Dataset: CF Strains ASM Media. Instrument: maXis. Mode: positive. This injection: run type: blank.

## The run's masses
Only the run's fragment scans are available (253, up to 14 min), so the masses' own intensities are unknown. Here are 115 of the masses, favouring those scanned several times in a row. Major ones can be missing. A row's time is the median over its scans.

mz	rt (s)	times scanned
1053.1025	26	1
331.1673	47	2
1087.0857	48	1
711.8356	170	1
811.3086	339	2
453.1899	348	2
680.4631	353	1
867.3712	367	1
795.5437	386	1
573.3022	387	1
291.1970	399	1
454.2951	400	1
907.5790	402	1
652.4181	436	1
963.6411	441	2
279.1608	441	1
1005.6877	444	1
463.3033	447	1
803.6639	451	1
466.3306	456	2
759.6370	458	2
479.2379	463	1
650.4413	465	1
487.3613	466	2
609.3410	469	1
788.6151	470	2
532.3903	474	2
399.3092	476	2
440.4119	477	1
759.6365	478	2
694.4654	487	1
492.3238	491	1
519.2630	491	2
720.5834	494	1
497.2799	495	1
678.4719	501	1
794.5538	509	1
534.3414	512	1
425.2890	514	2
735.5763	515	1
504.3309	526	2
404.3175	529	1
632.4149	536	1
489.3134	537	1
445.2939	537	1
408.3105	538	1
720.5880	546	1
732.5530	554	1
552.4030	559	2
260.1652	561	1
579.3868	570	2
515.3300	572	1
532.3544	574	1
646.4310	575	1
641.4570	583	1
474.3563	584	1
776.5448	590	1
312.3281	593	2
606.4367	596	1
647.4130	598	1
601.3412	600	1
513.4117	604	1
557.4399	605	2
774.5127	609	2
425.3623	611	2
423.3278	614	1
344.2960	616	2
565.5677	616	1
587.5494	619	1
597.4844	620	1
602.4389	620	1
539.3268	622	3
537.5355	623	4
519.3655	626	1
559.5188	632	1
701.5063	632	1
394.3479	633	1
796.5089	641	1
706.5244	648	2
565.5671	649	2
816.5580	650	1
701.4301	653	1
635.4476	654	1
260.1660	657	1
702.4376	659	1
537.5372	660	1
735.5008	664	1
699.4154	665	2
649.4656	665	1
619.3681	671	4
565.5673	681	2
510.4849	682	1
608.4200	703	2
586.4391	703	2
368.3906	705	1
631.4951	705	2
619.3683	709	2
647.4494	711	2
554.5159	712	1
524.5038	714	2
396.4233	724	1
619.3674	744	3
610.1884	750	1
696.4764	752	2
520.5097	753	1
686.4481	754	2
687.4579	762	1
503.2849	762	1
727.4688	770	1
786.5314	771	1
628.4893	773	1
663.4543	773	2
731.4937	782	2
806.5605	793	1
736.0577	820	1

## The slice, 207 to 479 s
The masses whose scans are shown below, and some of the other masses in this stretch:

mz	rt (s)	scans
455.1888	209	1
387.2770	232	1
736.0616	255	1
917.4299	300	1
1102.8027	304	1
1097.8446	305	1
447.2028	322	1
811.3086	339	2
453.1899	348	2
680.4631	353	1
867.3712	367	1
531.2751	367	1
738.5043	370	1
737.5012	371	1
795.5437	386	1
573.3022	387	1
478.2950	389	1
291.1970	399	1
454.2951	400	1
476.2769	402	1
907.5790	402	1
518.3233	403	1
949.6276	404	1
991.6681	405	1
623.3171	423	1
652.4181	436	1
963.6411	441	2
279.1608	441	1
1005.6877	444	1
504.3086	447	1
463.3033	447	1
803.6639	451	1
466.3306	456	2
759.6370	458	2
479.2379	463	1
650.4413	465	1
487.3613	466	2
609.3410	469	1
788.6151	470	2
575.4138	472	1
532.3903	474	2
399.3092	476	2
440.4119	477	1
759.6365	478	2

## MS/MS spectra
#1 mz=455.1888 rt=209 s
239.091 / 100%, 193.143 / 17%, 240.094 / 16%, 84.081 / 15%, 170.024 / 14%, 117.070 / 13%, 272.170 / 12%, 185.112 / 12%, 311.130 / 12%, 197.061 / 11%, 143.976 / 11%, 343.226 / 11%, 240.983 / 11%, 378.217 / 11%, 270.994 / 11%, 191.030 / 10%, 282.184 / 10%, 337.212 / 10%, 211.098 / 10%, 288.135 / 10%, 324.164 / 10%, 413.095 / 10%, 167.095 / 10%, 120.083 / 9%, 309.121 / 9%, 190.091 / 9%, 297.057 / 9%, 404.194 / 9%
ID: Fragments with one fitting formula: 117.070 C9H9+, 84.081 C5H10N+.

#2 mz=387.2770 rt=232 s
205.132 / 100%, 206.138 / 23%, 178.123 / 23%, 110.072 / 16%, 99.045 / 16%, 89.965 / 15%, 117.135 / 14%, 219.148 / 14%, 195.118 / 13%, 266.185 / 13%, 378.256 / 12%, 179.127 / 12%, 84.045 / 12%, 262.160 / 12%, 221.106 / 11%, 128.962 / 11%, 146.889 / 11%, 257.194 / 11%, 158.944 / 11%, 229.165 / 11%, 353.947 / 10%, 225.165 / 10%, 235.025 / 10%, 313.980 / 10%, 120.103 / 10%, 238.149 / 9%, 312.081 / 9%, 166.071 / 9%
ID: Fragments with one fitting formula: 120.103 C5H14NO2+, 84.045 C4H6NO+.

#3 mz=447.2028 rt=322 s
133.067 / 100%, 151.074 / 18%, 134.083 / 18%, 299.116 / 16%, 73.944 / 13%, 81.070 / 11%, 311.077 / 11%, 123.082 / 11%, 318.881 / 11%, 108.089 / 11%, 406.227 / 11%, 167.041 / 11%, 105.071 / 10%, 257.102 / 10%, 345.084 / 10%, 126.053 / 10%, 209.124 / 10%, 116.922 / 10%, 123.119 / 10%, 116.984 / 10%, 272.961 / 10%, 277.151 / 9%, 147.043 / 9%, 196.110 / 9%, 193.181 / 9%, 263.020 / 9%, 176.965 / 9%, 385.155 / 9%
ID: Best ion formula, uncertain: C24H31O8+. A better scan would help confirm this. Much of the strong signal is not assigned to this ion.

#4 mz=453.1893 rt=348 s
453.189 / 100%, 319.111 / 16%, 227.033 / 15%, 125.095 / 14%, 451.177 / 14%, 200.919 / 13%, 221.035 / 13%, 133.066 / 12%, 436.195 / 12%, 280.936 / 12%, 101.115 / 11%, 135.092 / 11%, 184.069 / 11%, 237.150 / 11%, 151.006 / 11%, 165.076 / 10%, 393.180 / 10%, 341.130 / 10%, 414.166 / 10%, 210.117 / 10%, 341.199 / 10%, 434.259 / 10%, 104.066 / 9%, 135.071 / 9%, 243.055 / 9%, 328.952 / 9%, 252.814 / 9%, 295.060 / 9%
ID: Best ion formula, uncertain: C24H30NaO7+. A better scan would help confirm this.

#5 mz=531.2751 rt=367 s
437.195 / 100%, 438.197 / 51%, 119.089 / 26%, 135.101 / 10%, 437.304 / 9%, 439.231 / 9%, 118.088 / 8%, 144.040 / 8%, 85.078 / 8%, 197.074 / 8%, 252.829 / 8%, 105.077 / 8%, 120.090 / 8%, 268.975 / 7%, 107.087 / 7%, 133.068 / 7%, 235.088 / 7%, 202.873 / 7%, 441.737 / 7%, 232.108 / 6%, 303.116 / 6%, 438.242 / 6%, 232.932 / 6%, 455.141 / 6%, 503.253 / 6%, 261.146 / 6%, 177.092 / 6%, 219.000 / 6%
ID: Fragments with one fitting formula: 135.101 C6H15O3+, 118.088 C5H12NO2+.

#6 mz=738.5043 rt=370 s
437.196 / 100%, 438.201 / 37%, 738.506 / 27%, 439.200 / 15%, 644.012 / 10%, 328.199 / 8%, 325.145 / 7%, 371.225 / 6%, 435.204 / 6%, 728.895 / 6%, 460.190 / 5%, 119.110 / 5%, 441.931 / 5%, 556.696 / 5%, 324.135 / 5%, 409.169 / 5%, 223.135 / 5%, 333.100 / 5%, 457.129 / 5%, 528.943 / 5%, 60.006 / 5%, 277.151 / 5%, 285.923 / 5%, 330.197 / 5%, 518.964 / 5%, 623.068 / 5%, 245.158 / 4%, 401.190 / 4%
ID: Best ion formula, uncertain: C41H73NO8P+.
Annotated peaks: 738.506 = C41H73NO8P+ (precursor); 325.145 = C20H21O4+; 324.135 = C16H23NO4P+

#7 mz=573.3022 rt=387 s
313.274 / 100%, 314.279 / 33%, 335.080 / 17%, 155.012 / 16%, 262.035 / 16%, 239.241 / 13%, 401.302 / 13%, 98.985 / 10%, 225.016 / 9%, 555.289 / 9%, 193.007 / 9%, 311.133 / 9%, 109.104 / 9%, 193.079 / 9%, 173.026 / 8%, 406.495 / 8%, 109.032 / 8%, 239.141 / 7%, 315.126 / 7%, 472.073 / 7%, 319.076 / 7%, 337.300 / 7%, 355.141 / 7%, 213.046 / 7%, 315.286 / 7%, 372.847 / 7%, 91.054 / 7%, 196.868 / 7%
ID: Likely the lipid LPI 16:0 (C25H49O12P, [M+H]+).
Annotated peaks: 555.289 = C25H48O11P+ (H2O lost); 313.274 = C19H37O3+; 311.133 = C12H23O9+; 225.016 = C6H10O7P+; 98.985 = H4O4P+; 91.054 = C7H7+

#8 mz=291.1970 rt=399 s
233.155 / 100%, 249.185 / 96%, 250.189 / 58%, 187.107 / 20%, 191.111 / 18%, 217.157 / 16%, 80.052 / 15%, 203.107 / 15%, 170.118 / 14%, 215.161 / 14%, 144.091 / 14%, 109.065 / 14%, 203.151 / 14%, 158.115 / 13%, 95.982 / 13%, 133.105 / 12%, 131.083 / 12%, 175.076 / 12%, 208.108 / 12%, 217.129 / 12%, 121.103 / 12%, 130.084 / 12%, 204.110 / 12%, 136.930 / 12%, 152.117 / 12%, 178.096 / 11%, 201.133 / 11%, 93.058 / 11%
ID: Best ion formula, uncertain: C18H27O3+. Much of the strong signal is not assigned to this ion.

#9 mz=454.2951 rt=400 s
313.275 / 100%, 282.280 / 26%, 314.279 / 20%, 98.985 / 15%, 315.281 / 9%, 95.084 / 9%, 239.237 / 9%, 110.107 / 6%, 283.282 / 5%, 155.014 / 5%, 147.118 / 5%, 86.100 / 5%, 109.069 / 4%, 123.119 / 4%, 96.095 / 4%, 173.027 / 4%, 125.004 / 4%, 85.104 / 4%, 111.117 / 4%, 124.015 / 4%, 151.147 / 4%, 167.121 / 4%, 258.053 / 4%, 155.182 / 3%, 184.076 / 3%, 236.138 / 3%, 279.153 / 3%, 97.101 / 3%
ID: [M+H]+ of LPE 16:0, C21H44NO7P (rule-based lipid annotation).
Annotated peaks: 313.275 = C19H37O3+; 282.280 = C18H36NO+; 239.237 = C16H31O+; 147.118 = C11H15+; 98.985 = H4O4P+; 95.084 = C7H11+

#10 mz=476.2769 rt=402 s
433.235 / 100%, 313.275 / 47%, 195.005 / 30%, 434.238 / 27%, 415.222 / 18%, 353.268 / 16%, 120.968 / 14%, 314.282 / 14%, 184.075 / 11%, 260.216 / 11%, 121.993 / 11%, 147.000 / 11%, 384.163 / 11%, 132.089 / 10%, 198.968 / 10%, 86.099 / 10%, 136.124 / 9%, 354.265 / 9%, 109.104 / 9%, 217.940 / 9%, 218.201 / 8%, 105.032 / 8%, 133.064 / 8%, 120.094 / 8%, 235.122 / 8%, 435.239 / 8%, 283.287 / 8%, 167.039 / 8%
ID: Appears at about the same time as scan 9, and the two masses fit one molecule, C21H44NO7P, as [M+H]+ there and [M+Na]+ here. Likely the lipid LPE 16:0 (C21H44NO7P, [M+Na]+).
Annotated peaks: 433.235 = C19H39NaO7P+ (C2H5N lost); 415.222 = C19H37NaO6P+ (C2H7NO lost); 354.265 = C20H36NO4+; 353.268 = C19H38NaO4+; 313.275 = C19H37O3+; 133.064 = C9H9O+; 120.968 = C2H2O4P+

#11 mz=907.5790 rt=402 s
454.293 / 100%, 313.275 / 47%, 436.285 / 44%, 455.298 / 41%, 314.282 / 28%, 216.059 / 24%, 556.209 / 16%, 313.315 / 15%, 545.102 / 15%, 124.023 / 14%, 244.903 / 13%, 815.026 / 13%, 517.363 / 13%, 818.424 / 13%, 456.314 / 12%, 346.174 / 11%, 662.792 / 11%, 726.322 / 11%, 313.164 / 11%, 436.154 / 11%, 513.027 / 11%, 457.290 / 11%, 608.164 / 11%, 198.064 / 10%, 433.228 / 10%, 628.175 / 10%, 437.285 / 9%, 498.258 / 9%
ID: Elutes with scan 9, and together they fit one molecule, C21H44NO7P, as [M+H]+ there and [2M+H]+ here. The ion is then C42H89N2O14P2+.
Annotated peaks: 313.164 = C16H25O6+; 124.023 = C2H6NO5+

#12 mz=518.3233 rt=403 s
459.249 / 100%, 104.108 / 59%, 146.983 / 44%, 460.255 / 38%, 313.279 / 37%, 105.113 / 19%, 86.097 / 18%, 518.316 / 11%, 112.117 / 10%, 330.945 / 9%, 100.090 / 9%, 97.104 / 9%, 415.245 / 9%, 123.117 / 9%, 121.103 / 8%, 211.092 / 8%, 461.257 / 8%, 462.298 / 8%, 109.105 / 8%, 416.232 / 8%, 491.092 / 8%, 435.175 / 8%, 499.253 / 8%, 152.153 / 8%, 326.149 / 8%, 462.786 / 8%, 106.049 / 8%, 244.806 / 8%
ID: Likely the lipid LPC 16:0 (C24H50NO7P, [M+Na]+).
Annotated peaks: 518.316 = C24H50NNaO7P+ (precursor); 459.249 = C21H41NaO7P+ (C3H9N lost); 146.983 = C4H4O4P+; 123.117 = C9H15+; 106.049 = C3H8NO3+; 104.108 = C5H14NO+; 86.097 = C5H12N+

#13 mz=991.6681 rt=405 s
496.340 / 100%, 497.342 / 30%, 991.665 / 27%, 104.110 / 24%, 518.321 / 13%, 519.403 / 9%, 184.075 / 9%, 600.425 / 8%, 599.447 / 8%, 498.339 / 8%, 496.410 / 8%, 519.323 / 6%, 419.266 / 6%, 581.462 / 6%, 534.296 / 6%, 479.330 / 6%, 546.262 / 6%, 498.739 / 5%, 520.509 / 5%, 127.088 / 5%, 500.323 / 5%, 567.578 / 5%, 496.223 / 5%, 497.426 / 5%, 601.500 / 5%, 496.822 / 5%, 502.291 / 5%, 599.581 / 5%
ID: Appears at about the same time as scan 12, and the two masses fit one molecule, C24H50NO7P, as [M+Na]+ there and [2M+H]+ here. Tentatively the lipid LPC 16:0 (C24H50NO7P, [2M+H]+). Another ion of the same compound would help confirm this.
Annotated peaks: 991.665 = C48H101N2O14P2+ (precursor); 600.425 = C29H63NO9P+; 599.447 = C29H63N2O10+; 546.262 = C22H46NO10P2+; 184.075 = C12H10NO+

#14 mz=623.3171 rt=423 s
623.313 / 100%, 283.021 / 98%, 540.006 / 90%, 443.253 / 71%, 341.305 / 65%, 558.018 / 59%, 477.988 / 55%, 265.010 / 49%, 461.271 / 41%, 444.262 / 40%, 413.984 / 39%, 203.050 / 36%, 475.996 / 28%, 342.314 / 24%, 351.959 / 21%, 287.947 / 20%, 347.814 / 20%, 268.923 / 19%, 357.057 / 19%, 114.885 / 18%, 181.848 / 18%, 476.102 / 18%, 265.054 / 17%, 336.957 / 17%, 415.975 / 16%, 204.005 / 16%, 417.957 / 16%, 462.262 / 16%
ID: Tentatively the lipid LPI 18:0 (C27H53O12P, [M+Na]+).
Annotated peaks: 623.313 = C27H53NaO12P+ (precursor); 443.253 = C21H41NaO6P+; 341.305 = C21H41O3+

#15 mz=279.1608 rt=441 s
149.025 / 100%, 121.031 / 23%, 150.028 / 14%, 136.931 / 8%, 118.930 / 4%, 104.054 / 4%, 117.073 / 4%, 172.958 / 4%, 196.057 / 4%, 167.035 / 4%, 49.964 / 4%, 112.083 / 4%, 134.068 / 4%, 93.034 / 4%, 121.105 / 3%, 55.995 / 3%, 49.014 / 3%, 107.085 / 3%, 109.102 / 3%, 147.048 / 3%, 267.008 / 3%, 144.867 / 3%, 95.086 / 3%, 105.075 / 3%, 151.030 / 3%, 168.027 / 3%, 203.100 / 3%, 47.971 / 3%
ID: Likely formula C16H22O4 ([M+H]+, ion C16H23O4+). Much of the strong signal is not assigned to this ion.

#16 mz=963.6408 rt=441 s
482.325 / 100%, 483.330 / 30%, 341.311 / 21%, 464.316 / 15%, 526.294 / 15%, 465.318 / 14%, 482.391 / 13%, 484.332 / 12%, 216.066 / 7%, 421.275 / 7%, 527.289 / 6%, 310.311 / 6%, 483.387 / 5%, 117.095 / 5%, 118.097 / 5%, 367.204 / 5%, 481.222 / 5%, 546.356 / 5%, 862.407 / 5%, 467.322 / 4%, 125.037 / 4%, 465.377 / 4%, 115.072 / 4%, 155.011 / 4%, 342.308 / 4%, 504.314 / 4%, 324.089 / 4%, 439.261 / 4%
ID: The ion is C46H97N2O14P2+. A better scan would help confirm this.
Annotated peaks: 310.311 = C20H40NO+; 216.066 = C12H10NO3+; 155.011 = C3H8O5P+; 125.037 = C3H10O3P+

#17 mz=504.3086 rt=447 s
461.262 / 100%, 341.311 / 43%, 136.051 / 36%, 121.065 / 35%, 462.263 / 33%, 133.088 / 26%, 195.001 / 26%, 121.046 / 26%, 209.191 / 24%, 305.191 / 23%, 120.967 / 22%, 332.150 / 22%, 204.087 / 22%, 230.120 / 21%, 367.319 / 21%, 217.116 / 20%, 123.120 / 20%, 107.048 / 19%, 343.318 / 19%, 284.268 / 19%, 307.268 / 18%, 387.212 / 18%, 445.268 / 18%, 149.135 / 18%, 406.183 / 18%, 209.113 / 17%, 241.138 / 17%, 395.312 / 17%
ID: Tentatively the lipid LPE 18:0 (C23H48NO7P, [M+Na]+).
Annotated peaks: 461.262 = C21H43NaO7P+ (C2H5N lost); 395.312 = C22H44NaO4+; 367.319 = C21H44NaO3+; 209.191 = C14H25O+; 121.065 = C8H9O+; 120.967 = C2H2O4P+

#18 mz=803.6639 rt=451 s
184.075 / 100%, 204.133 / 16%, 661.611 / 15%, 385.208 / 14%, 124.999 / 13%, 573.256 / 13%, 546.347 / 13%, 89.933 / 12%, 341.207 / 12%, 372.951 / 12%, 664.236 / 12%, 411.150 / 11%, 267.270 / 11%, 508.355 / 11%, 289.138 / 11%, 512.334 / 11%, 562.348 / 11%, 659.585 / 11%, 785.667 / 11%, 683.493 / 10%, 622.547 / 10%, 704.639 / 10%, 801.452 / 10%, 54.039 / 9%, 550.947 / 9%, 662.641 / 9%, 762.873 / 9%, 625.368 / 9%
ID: Best ion formula, uncertain: C45H92N2O7P+.

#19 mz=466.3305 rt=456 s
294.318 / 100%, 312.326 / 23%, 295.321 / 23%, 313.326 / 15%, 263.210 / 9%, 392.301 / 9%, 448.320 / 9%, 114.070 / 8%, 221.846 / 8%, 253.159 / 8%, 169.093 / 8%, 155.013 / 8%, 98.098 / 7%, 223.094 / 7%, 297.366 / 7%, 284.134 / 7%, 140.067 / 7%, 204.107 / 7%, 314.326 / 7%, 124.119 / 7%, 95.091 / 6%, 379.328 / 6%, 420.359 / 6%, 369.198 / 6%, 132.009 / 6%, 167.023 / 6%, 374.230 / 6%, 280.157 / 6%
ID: Likely the lipid LPE O-18:1 (C23H48NO6P, [M+H]+).
Annotated peaks: 448.320 = C23H47NO5P+ (H2O lost); 312.326 = C20H42NO+; 294.318 = C20H40N+; 253.159 = C18H21O+

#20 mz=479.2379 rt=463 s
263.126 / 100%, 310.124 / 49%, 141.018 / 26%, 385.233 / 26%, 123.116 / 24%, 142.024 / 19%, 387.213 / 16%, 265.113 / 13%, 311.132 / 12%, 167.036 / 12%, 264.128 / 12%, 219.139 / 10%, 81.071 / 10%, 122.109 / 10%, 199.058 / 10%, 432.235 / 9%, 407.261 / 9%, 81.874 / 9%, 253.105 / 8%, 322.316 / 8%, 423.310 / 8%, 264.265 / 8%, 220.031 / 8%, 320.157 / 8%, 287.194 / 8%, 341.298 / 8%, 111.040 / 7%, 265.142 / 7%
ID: Likely formula C22H36N2O8 ([M+Na]+, ion C22H36N2NaO8+). A better scan would help confirm this.
Annotated peaks: 310.124 = C13H21NNaO6+; 219.139 = C14H19O2+; 141.018 = C6H5O4+

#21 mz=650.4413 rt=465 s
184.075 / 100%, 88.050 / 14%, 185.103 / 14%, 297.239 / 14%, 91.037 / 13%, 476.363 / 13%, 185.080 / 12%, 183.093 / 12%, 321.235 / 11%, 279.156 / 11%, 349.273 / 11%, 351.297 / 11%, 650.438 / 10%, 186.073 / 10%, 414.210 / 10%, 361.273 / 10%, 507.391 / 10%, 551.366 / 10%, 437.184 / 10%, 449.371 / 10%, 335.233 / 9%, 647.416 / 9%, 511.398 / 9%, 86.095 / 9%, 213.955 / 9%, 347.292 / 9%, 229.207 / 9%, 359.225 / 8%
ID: Tentatively the lipid PC 25:1;O (C33H64NO9P, [M+H]+).
Annotated peaks: 650.438 = C33H65NO9P+ (precursor); 551.366 = C28H56O8P+ (C5H9NO lost); 511.398 = C30H55O6+; 349.273 = C22H37O3+; 347.292 = C23H39O2+; 335.233 = C17H36O4P+; 184.075 = C12H10NO+

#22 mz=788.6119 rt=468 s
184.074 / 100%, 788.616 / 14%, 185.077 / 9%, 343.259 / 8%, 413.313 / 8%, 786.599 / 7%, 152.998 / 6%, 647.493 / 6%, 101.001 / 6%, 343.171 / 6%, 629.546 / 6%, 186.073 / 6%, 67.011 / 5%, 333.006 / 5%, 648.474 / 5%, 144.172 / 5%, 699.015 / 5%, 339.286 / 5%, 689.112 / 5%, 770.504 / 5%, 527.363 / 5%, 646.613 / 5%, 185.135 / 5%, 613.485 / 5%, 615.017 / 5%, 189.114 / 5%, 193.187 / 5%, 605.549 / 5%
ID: Likely the lipid PC 36:1 (C44H86NO8P, [M+H]+).
Annotated peaks: 788.616 = C44H87NO8P+ (precursor); 646.613 = C42H80NO3+; 605.549 = C39H73O4+; 184.074 = C5H15NO4P+; 101.001 = H6O4P+

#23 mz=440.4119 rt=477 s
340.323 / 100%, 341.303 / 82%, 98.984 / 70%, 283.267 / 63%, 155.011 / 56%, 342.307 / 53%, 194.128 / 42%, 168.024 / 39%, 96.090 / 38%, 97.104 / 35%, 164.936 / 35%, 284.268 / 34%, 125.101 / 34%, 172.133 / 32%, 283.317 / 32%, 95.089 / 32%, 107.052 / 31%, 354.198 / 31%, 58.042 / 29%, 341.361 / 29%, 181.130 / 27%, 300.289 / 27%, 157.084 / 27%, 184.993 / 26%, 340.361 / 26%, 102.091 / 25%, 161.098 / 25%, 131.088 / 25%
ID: Best ion formula, uncertain: C27H54NO3+. A better scan would help confirm this. Much of the strong signal is not assigned to this ion.

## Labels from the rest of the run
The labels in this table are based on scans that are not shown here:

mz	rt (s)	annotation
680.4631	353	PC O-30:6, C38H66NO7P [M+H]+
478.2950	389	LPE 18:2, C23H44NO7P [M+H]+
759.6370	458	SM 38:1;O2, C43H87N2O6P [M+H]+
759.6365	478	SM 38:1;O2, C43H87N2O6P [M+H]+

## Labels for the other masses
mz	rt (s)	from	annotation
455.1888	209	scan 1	no label
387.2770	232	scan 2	no label
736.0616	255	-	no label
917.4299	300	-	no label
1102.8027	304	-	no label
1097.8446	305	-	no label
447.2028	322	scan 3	tentatively C24H31O8+ (the spectrum may be mixed)
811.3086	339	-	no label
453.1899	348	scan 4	tentatively C24H30NaO7+
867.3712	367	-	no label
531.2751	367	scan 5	no label
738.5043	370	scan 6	tentatively C41H73NO8P+
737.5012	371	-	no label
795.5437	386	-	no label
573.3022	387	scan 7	likely LPI 16:0, C25H49O12P [M+H]+
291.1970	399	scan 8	tentatively C18H27O3+ (the spectrum may be mixed)
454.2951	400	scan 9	LPE 16:0, C21H44NO7P [M+H]+
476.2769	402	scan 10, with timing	probably [M+Na]+ of the molecule that gives 454.2951 (LPE 16:0)
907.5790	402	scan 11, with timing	probably [2M+H]+ of the molecule that gives 454.2951 (LPE 16:0)
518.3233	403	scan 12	likely LPC 16:0, C24H50NO7P [M+Na]+
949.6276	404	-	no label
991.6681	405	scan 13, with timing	probably [2M+H]+ of the molecule that gives 518.3233 (likely LPC 16:0)
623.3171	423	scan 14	tentatively LPI 18:0, C27H53O12P [M+Na]+
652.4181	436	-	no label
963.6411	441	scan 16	probably C46H97N2O14P2+
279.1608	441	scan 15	probably C16H22O4 [M+H]+ (the spectrum may be mixed)
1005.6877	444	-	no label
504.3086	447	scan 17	tentatively LPE 18:0, C23H48NO7P [M+Na]+
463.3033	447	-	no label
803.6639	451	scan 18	tentatively C45H92N2O7P+
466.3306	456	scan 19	likely LPE O-18:1, C23H48NO6P [M+H]+
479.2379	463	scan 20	probably C22H36N2O8 [M+Na]+
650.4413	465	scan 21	tentatively PC 25:1;O, C33H64NO9P [M+H]+
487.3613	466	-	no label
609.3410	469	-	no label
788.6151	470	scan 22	likely PC 36:1, C44H86NO8P [M+H]+
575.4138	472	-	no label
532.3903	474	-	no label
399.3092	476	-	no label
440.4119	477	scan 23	tentatively C27H54NO3+ (the spectrum may be mixed)

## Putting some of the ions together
- At 400 s, 3 masses probably come from one molecule, LPE 16:0 (C21H44NO7P): 454.2951 [M+H]+, 476.2769 [M+Na]+ and 907.5790 [2M+H]+.
- At 403 s, 2 masses probably come from one molecule, likely LPC 16:0 (C24H50NO7P): 518.3233 [M+Na]+ and 991.6681 [2M+H]+.